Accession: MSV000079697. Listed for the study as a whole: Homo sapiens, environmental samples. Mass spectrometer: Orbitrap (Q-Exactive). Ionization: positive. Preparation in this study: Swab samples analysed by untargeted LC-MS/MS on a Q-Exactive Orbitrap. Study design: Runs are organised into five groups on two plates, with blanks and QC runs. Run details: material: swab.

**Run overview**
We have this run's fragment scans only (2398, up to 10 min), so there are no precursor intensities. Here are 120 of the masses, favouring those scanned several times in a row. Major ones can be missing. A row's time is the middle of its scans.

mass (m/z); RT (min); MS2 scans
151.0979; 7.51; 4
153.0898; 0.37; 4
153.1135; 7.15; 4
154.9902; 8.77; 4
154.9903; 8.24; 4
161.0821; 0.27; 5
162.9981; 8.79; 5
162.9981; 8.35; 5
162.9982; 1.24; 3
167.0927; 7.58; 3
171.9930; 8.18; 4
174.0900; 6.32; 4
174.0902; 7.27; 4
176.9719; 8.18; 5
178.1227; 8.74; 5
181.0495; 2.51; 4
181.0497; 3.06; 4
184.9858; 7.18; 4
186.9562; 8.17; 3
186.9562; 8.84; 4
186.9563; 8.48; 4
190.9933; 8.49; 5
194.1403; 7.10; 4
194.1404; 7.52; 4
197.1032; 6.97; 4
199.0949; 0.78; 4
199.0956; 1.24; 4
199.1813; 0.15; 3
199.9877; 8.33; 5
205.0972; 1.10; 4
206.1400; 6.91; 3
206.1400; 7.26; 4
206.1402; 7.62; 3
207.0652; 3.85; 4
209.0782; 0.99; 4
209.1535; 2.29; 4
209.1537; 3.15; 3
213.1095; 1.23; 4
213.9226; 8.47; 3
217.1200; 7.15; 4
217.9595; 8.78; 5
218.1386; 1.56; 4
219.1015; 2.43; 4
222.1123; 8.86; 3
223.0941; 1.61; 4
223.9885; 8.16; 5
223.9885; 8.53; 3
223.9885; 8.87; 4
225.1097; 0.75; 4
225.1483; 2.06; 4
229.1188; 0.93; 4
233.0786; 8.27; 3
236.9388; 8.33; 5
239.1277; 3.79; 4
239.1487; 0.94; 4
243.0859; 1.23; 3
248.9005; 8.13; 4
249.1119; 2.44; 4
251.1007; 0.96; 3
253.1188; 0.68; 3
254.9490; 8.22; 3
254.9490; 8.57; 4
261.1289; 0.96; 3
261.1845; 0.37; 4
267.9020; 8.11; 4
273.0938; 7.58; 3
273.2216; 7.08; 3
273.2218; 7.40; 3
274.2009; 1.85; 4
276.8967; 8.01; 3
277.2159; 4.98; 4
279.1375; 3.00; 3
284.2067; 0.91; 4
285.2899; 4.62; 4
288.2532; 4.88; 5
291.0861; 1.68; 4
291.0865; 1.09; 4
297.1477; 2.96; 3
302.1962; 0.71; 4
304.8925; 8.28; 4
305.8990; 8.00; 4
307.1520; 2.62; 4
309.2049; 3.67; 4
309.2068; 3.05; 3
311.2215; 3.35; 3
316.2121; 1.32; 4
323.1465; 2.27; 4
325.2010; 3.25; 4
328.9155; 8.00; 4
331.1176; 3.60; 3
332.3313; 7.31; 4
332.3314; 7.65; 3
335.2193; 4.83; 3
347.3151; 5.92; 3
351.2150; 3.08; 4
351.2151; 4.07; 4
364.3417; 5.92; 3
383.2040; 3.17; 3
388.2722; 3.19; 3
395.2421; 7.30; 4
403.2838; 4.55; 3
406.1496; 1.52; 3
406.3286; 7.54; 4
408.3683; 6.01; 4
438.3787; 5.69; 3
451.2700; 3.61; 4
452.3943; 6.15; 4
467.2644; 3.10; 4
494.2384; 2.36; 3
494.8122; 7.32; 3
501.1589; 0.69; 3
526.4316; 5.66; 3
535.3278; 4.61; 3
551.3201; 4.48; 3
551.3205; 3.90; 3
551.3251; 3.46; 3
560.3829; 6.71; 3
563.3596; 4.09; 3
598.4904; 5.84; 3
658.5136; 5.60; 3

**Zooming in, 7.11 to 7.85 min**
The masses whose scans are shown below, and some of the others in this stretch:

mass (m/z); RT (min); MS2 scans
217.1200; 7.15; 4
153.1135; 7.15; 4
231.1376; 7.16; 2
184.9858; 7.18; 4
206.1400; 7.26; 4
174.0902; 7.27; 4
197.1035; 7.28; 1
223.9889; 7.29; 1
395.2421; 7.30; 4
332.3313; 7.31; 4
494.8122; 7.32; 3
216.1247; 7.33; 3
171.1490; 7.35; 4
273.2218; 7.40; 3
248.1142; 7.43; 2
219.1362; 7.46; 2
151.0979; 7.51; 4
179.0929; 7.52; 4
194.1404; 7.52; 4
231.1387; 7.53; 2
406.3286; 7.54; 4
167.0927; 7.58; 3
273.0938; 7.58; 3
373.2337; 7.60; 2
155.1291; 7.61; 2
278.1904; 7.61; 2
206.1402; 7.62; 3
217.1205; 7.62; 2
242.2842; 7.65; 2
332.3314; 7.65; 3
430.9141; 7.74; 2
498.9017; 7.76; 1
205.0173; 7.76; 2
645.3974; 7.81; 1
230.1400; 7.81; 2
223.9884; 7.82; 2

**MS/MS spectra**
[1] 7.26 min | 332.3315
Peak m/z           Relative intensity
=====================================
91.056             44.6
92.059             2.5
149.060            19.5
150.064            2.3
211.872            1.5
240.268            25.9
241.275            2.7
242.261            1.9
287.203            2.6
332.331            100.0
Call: The ion is C23H42N+. This scan alone may not settle the call.

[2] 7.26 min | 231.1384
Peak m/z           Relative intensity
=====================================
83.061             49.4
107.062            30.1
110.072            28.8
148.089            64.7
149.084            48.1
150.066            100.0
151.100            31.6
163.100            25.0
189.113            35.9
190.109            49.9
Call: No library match. Formula: undetermined. Low-mass fragments fit 83.061 C4H7N2+.

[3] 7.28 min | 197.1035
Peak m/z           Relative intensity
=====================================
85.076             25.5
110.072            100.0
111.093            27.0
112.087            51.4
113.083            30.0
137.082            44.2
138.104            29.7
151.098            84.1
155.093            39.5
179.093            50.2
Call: C8H13N4O2+; most likely C8H12N4O2 as [M+H]+. No structure assigned. Confidence 0.84.
Annotated peaks: 85.076 = C4H9N2+; 110.072 = C5H8N3+; 112.087 = C5H10N3+; 113.083 = C4H9N4+; 137.082 = C6H9N4+; 151.098 = C7H11N4+; 155.093 = C6H11N4O+; 179.093 = C8H11N4O+
Ranked candidates for C8H12N4O2 [M+H]+: 2-acetamido-3-(1H-imidazol-5-yl)propanamide, CC(=O)NC(Cc1cnc[nH]1)C(N)=O: 9%; N-acetyl-2-amino-3-(1H-imidazol-5-yl)propanamide, CC(=O)NC(=O)C(N)Cc1cnc[nH]1: 6%; CC(=N)NC(Cc1cnc[nH]1)C(=O)O (in silico): 3%; none of these: 82%

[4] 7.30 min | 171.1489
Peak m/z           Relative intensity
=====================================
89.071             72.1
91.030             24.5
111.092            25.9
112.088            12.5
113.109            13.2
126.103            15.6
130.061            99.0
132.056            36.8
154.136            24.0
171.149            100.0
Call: Best ion formula, uncertain: C9H19N2O+. This scan alone may not settle the call.

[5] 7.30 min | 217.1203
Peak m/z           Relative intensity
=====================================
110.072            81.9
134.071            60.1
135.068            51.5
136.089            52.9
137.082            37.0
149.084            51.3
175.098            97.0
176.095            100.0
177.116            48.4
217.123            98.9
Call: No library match. Formula: undetermined. Low-mass fragments fit 134.071 C7H8N3+.

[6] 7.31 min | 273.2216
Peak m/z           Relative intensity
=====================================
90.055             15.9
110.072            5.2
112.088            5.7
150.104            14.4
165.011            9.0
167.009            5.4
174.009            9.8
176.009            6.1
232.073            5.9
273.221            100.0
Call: Best ion formula, uncertain: C19H29O+. This scan alone may not settle the call.

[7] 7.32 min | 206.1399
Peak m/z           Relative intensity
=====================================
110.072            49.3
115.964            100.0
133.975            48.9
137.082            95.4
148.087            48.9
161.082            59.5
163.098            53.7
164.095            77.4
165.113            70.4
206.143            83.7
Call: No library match. Formula: undetermined. Precursor loses C2H7N to 161.082. Low-mass fragments fit 148.087 C8H10N3+.

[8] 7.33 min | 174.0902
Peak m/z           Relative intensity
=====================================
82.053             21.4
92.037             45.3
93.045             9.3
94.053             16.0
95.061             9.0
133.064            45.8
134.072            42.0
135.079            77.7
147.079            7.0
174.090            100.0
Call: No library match. Formula: undetermined. Low-mass fragments fit 134.072 C7H8N3+.

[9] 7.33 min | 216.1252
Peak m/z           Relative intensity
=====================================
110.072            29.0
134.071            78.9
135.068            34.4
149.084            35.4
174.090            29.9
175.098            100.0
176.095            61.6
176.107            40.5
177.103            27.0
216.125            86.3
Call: Best ion formula, uncertain: C11H14N5+. This scan alone may not settle the call.

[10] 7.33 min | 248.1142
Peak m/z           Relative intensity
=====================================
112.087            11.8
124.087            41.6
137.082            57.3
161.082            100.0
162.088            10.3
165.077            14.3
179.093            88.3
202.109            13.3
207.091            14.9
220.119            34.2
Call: Best ion formula, uncertain: C11H14N5O2+. Confidence 0.61.
Annotated peaks: 112.087 = C5H10N3+; 124.087 = C6H10N3+; 137.082 = C6H9N4+; 161.082 = C8H9N4+; 165.077 = C7H9N4O+; 179.093 = C8H11N4O+; 202.109 = C10H12N5+; 220.119 = C10H14N5O+

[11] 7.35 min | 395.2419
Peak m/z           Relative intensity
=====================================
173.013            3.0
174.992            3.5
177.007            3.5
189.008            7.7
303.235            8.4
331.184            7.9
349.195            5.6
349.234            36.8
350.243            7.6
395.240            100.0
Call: Best ion formula, uncertain: C20H36NaO6+. This scan alone may not settle the call. Confidence 0.62.
Annotated peaks: 349.234 = C19H34NaO4+; 395.240 = C20H36NaO6+ precursor

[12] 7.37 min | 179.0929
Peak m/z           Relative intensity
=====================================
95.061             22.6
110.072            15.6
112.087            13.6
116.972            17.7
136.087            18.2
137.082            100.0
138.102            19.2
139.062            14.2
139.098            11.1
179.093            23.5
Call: C8H11N4O+; most likely C8H10N4O as [M+H]+. No structure assigned. Confidence 0.83.
Annotated peaks: 95.061 = C5H7N2+; 110.072 = C5H8N3+; 112.087 = C5H10N3+; 136.087 = C7H10N3+; 137.082 = C6H9N4+; 139.062 = C5H7N4O+; 179.093 = C8H11N4O+ precursor

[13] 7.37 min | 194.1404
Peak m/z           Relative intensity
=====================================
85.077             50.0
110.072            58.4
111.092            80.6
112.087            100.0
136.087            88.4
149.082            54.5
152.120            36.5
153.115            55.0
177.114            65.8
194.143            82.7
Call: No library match. Candidate ion formulas, none certain: C9H16N5+, score 0.64. The first would be C9H15N5 as [M+H]+. If C9H16N5+: fragment formulas: 149.082 C7H9N4+, 136.087 C7H10N3+, 112.087 C5H10N3+, 111.092 C6H11N2+, 110.072 C5H8N3+, 85.077 C4H9N2+. Precursor loses NH3 to 177.114, C2H7N to 149.082.

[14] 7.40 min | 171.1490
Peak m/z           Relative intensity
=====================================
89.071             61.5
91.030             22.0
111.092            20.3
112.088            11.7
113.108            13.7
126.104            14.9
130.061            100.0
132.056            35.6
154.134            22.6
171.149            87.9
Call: Best ion formula, uncertain: C9H19N2O+. This scan alone may not settle the call.

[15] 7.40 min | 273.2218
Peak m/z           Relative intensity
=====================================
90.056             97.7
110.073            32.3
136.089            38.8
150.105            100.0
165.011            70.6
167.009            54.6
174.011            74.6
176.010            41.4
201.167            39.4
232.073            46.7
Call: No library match. Formula: undetermined.

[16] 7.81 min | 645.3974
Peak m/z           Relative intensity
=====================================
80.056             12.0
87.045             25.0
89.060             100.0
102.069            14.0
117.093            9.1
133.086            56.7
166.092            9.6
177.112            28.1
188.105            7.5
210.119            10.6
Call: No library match. Formula: undetermined. Low-mass fragments fit 133.086 C6H13O3+, 89.060 C4H9O2+, 87.045 C4H7O2+. Possible markers: 133.086 (polyethylene glycol unit), 89.060 (polyethylene glycol unit).

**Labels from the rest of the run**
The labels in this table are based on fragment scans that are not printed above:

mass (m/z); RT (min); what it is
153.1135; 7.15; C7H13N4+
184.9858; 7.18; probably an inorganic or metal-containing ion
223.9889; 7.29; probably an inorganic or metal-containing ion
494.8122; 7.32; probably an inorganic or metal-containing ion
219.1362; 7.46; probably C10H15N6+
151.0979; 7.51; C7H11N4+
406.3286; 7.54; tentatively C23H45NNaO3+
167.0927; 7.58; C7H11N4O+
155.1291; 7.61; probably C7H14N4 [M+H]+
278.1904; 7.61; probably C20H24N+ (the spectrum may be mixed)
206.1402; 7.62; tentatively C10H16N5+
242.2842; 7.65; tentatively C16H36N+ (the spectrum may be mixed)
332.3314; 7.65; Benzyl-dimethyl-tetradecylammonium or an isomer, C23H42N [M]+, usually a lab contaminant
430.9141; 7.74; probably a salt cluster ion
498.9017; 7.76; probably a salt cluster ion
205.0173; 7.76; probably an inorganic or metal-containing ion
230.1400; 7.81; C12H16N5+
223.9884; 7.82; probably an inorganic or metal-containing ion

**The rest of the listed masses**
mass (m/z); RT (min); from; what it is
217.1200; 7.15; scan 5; unknown
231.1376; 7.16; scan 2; unknown
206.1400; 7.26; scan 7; unknown
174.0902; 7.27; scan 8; unknown
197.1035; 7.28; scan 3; probably C8H12N4O2 [M+H]+
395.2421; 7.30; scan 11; tentatively C20H36NaO6+
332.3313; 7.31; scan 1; probably C23H42N+
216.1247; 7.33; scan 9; tentatively C11H14N5+
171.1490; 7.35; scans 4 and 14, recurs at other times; tentatively C9H19N2O+ (perhaps background, or a peak's tail)
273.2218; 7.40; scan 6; tentatively C19H29O+
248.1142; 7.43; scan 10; tentatively C11H14N5O2+
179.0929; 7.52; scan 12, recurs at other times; probably C8H10N4O [M+H]+ (perhaps background, or a peak's tail)
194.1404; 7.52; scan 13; unknown
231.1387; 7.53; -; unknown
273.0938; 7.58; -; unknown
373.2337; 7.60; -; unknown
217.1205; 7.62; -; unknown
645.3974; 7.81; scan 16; unknown